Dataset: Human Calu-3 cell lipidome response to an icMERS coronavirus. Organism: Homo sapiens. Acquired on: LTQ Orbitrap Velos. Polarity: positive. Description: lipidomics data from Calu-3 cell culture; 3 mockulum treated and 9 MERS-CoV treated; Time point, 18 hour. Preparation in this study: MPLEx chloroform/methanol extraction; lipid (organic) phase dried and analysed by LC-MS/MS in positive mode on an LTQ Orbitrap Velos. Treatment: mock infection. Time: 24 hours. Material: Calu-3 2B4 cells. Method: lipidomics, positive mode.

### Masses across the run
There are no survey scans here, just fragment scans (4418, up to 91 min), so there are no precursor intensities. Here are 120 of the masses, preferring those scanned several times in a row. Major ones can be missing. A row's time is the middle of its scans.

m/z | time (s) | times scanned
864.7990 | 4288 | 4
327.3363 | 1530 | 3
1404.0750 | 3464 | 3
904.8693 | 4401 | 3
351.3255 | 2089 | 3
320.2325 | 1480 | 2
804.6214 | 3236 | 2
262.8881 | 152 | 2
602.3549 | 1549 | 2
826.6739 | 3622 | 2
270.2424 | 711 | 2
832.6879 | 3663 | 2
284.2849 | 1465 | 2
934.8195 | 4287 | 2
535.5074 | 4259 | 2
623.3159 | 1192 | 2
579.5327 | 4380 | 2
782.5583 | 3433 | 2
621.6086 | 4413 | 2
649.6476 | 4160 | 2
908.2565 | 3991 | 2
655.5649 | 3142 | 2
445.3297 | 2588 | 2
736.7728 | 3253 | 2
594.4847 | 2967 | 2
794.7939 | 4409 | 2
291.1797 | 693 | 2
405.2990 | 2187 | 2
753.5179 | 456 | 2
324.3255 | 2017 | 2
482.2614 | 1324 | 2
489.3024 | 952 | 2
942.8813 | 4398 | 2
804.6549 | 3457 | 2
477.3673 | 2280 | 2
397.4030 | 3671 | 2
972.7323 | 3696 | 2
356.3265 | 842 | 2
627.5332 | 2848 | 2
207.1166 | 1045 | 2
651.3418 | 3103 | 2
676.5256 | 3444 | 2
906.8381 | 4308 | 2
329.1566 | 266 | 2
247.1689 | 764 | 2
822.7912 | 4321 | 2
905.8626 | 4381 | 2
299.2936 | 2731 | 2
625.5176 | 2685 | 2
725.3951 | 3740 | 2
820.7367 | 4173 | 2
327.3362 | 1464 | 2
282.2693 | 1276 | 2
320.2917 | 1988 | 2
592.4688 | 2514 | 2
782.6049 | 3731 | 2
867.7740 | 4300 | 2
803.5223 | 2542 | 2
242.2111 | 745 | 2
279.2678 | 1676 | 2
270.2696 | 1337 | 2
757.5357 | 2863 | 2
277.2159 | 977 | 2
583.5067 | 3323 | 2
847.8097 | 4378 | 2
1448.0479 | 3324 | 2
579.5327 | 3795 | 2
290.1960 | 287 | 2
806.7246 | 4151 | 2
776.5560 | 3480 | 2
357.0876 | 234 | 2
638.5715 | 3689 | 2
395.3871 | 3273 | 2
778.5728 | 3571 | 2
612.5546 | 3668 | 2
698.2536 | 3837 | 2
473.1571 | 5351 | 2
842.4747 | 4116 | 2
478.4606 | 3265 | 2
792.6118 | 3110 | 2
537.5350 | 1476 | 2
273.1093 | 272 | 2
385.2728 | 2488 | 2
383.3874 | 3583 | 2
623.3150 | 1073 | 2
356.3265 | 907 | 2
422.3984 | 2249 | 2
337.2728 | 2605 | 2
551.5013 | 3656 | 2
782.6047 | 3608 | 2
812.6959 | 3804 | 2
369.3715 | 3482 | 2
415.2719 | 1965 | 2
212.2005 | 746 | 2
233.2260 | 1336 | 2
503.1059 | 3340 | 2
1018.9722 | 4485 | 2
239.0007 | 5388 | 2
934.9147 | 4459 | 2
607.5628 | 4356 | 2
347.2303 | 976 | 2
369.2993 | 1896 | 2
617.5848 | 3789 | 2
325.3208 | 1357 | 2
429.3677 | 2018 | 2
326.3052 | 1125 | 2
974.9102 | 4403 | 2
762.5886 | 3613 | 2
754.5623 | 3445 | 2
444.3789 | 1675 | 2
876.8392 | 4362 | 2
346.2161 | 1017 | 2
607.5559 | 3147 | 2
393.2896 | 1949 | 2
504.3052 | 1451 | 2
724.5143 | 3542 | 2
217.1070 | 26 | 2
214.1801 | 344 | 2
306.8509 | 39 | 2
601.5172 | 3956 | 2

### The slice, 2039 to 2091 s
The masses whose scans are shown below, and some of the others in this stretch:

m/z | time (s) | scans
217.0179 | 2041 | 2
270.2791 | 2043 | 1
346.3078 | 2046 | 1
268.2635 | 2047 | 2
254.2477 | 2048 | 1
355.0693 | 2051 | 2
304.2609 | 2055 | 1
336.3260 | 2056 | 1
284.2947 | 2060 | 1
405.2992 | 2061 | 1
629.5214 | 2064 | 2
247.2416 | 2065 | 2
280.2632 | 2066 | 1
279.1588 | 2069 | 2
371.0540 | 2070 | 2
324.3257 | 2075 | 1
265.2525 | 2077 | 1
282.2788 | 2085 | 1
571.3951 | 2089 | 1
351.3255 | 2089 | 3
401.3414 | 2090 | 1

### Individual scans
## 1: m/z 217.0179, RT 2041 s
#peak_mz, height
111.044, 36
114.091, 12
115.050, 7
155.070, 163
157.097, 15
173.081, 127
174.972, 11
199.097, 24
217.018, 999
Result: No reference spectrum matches. No confident formula. Low-mass fragments fit 111.044 C6H7O2+.

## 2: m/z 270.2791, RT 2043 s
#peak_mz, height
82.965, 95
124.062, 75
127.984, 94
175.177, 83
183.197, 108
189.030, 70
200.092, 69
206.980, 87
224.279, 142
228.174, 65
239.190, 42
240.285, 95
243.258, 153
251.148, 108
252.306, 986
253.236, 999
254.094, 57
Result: Ion formula probably C17H36NO+. This scan alone may not settle the call. Much of the strong signal is not assigned to this ion.

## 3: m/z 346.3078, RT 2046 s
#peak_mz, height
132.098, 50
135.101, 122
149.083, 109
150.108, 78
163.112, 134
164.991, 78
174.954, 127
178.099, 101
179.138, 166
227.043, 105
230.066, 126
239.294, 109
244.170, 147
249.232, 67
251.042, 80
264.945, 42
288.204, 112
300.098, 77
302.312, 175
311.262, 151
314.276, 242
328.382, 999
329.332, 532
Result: Ion formula probably C21H41NNaO+. This ion alone may not settle the call. Much of the strong signal is not assigned to this ion.

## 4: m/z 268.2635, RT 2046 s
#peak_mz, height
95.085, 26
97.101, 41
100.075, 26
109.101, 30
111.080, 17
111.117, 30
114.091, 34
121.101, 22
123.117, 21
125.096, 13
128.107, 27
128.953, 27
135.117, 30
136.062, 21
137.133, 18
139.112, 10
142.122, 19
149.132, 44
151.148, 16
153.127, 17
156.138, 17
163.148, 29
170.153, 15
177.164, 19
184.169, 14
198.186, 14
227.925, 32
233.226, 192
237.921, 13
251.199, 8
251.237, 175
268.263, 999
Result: A weak lead: FA 17:1 amide, C17H33NO, [M+H]+.
Peaks: 268.263: C17H34NO+ precursor; 251.237: C17H31O+ loss of NH3; 233.226: C17H29+ loss of H2O + NH3; 198.186: C12H24NO+ loss of C5H10; 184.169: C11H22NO+ loss of C6H12; 170.153: C10H20NO+ loss of C7H14; 156.138: C9H18NO+; 153.127: C10H17O+; 151.148: C11H19+; 142.122: C8H16NO+; 139.112: C9H15O+; 137.133: C10H17+; 135.117: C10H15+; 128.107: C7H14NO+; 125.096: C8H13O+; 123.117: C9H15+; 121.101: C9H13+; 114.091: C6H12NO+; 111.117: C8H15+; 111.080: C7H11O+; 109.101: C8H13+; 100.075: C5H10NO+; 97.101: C7H13+; 95.085: C7H11+

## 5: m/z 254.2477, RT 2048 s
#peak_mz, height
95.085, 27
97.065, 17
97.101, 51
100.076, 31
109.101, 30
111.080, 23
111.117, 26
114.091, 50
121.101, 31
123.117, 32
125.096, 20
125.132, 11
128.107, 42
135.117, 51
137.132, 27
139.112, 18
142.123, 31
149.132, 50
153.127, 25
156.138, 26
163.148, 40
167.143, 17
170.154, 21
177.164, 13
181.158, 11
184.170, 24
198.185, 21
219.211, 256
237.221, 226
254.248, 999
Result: Ion C16H32NO+, likely [M+H]+ of C16H31NO; structure open. Class: Fatty Acyls.
Peaks: 254.248: C16H32NO+ precursor; 237.221: C16H29O+ loss of NH3; 219.211: C16H27+ loss of H2O + NH3; 198.185: C12H24NO+ loss of C4H8; 184.170: C11H22NO+ loss of C5H10; 181.158: C12H21O+ loss of C4H11N; 177.164: C13H21+; 170.154: C10H20NO+ loss of C6H12; 167.143: C11H19O+ loss of C5H13N; 156.138: C9H18NO+ loss of C7H14; 153.127: C10H17O+; 142.123: C8H16NO+; 139.112: C9H15O+; 137.132: C10H17+; 135.117: C10H15+; 128.107: C7H14NO+; 125.132: C9H17+; 125.096: C8H13O+; 123.117: C9H15+; 121.101: C9H13+; 114.091: C6H12NO+; 111.117: C8H15+; 111.080: C7H11O+; 109.101: C8H13+; 100.076: C5H10NO+; 97.101: C7H13+; 97.065: C6H9O+; 95.085: C7H11+

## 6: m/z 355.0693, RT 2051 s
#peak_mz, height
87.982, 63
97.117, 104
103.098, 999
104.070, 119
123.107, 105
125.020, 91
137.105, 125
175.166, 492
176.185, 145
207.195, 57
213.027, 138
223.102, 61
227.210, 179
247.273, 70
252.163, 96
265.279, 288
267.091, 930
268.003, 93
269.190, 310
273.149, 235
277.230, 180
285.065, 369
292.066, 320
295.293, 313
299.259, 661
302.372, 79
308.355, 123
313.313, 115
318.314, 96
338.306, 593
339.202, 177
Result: Likely siloxane background ion. This scan alone may not settle the call.

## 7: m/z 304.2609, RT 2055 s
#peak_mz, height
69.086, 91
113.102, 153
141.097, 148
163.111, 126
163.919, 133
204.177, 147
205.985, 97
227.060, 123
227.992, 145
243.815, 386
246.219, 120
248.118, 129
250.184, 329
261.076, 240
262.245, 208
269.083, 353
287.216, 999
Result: The ion is C18H35NNaO+. This ion alone may not settle the call. Much of the strong signal is not assigned to this ion.

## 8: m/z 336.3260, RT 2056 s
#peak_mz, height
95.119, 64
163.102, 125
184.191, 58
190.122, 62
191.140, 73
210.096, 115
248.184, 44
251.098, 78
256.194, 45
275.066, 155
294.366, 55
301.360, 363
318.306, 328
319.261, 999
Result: Ion formula probably C22H42NO+. This scan alone may not settle the call. Much of the strong signal is not assigned to this ion.

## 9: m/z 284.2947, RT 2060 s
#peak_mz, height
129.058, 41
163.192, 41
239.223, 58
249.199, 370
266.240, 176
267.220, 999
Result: Ion formula probably C18H38NO+. This scan alone may not settle the call. Much of the strong signal is not assigned to this ion.

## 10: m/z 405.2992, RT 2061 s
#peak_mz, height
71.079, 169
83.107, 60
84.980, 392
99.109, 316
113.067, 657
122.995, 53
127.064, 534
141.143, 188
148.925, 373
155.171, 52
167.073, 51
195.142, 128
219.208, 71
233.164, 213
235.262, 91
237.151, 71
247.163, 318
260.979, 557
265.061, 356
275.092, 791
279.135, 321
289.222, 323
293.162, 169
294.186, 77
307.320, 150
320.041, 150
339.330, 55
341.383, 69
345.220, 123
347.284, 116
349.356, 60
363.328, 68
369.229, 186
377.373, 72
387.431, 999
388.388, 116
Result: Ion formula probably C25H41O4+. This scan alone may not settle the call. Much of the strong signal is not assigned to this ion.

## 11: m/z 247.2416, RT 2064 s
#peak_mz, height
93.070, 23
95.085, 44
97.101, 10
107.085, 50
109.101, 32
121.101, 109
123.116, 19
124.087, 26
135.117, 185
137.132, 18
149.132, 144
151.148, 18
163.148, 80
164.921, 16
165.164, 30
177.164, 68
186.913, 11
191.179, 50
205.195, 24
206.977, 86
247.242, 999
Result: The ion is C18H31+.
Peaks: 247.242: C18H31+ precursor; 205.195: C15H25+ loss of C3H6; 191.179: C14H23+ loss of C4H8; 177.164: C13H21+ loss of C5H10; 165.164: C12H21+ loss of C6H10; 163.148: C12H19+ loss of C6H12; 151.148: C11H19+ loss of C7H12; 149.132: C11H17+ loss of C7H14; 137.132: C10H17+; 135.117: C10H15+; 123.116: C9H15+; 121.101: C9H13+; 109.101: C8H13+; 107.085: C8H11+; 97.101: C7H13+; 95.085: C7H11+; 93.070: C7H9+

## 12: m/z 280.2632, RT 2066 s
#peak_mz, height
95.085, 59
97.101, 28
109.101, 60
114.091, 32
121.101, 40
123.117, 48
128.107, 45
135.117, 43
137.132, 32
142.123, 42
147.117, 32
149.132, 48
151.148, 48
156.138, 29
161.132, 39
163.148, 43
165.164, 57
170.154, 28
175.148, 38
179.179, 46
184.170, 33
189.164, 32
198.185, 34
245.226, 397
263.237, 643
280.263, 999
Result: The ion is C18H34NO+. Class: Fatty Acyls.
Peaks: 280.263: C18H34NO+ precursor; 263.237: C18H31O+ loss of NH3; 245.226: C18H29+ loss of H2O + NH3; 198.185: C12H24NO+ loss of C6H10; 184.170: C11H22NO+ loss of C7H12; 179.179: C13H23+; 170.154: C10H20NO+; 165.164: C12H21+; 163.148: C12H19+; 156.138: C9H18NO+; 151.148: C11H19+; 149.132: C11H17+; 147.117: C11H15+; 142.123: C8H16NO+; 137.132: C10H17+; 135.117: C10H15+; 128.107: C7H14NO+; 123.117: C9H15+; 121.101: C9H13+; 114.091: C6H12NO+; 109.101: C8H13+; 97.101: C7H13+; 95.085: C7H11+

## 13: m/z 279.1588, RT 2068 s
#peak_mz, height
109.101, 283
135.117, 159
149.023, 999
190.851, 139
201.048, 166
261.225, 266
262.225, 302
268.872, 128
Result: Ion C16H23O4+, likely [M+H]+ of C16H22O4; structure open. Class: Benzene and substituted derivatives.
Peaks: 149.023: C8H5O3+; 135.117: C10H15+; 109.101: C8H13+

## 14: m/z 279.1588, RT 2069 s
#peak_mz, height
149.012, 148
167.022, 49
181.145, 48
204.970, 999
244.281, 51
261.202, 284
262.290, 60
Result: The ion is C16H23O4+. This scan alone may not settle the call. Much of the strong signal is not assigned to this ion.

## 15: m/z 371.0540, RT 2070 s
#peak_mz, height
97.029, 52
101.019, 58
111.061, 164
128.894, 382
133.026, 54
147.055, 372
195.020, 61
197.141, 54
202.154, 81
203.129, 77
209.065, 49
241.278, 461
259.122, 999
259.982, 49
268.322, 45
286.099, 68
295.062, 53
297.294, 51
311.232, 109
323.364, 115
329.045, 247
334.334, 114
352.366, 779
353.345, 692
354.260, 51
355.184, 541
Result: Likely metal adduct ion. This scan alone may not settle the call.

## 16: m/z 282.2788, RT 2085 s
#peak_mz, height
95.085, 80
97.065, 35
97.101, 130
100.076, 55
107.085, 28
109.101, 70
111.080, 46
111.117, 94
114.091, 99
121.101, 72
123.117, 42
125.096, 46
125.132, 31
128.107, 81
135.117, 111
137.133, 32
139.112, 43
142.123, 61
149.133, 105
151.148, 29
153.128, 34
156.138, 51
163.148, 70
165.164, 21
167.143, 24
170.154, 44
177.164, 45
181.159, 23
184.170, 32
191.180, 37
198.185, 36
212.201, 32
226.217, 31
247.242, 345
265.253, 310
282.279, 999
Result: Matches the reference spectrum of FA 18:1 amide: C18H35NO, ion [M+H]+. Belongs to fatty acid amide.
Peaks: 282.279: C18H36NO+ precursor; 265.253: C18H33O+ loss of NH3; 247.242: C18H31+ loss of H2O + NH3; 226.217: C14H28NO+ loss of C4H8; 212.201: C13H26NO+ loss of C5H10; 198.185: C12H24NO+ loss of C6H12; 184.170: C11H22NO+ loss of C7H14; 181.159: C12H21O+; 170.154: C10H20NO+; 167.143: C11H19O+; 165.164: C12H21+; 156.138: C9H18NO+; 153.128: C10H17O+; 151.148: C11H19+; 149.133: C11H17+; 142.123: C8H16NO+; 139.112: C9H15O+; 137.133: C10H17+; 135.117: C10H15+; 128.107: C7H14NO+; 125.132: C9H17+; 125.096: C8H13O+; 123.117: C9H15+; 121.101: C9H13+; 114.091: C6H12NO+; 111.117: C8H15+; 111.080: C7H11O+; 109.101: C8H13+; 107.085: C8H11+; 100.076: C5H10NO+; 97.101: C7H13+; 97.065: C6H9O+; 95.085: C7H11+

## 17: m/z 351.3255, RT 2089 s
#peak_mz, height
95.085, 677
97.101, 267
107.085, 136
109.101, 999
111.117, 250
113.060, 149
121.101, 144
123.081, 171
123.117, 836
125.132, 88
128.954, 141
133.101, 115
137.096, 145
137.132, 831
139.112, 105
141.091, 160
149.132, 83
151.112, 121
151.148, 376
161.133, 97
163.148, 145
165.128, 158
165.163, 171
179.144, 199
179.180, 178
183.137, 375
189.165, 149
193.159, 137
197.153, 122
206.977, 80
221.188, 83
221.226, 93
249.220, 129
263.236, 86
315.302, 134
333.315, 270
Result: The ion is C23H43O2+.
Peaks: 333.315: C23H41O+ loss of H2O; 249.220: C17H29O+; 221.226: C16H29+; 197.153: C12H21O2+; 193.159: C13H21O+; 189.165: C14H21+; 183.137: C11H19O2+; 179.180: C13H23+; 179.144: C12H19O+; 165.163: C12H21+; 165.128: C11H17O+; 163.148: C12H19+; 161.133: C12H17+; 151.148: C11H19+; 151.112: C10H15O+; 149.132: C11H17+; 141.091: C8H13O2+; 139.112: C9H15O+; 137.132: C10H17+; 137.096: C9H13O+; 133.101: C10H13+; 125.132: C9H17+; 123.117: C9H15+; 123.081: C8H11O+; 121.101: C9H13+; 113.060: C6H9O2+; 111.117: C8H15+; 109.101: C8H13+; 107.085: C8H11+; 97.101: C7H13+; 95.085: C7H11+

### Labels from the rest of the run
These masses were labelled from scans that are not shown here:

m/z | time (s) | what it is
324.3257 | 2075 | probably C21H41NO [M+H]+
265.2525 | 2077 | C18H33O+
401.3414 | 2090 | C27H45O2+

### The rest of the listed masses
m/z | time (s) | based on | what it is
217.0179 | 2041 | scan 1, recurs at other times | not assigned (perhaps background, or a peak's tail)
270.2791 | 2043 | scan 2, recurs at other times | tentatively C17H36NO+ (the spectrum may be mixed) (perhaps background, or a peak's tail)
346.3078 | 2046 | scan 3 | tentatively C21H41NNaO+ (the spectrum may be mixed)
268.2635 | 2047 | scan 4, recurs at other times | tentatively FA 17:1 amide, C17H33NO [M+H]+, usually a lab contaminant (perhaps background, or a peak's tail)
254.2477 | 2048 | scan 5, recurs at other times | probably C16H31NO [M+H]+ (perhaps background, or a peak's tail)
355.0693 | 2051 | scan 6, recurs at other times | probably a siloxane background ion (perhaps background, or a peak's tail)
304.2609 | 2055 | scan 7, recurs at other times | probably C18H35NNaO+ (the spectrum may be mixed) (perhaps background, or a peak's tail)
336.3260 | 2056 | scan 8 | tentatively C22H42NO+ (the spectrum may be mixed)
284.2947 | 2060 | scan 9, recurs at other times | tentatively C18H38NO+ (the spectrum may be mixed) (perhaps background, or a peak's tail)
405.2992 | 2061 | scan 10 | tentatively C25H41O4+ (the spectrum may be mixed)
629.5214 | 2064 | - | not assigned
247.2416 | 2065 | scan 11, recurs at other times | C18H31+ (perhaps background, or a peak's tail)
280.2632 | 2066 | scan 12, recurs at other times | C18H34NO+ (perhaps background, or a peak's tail)
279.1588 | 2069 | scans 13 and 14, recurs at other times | probably C16H22O4 [M+H]+ (perhaps background, or a peak's tail)
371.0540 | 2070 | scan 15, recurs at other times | probably a metal adduct ion (perhaps background, or a peak's tail)
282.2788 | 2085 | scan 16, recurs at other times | putatively FA 18:1 amide, C18H35NO [M+H]+, usually a lab contaminant (perhaps background, or a peak's tail)
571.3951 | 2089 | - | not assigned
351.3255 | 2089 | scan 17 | C23H43O2+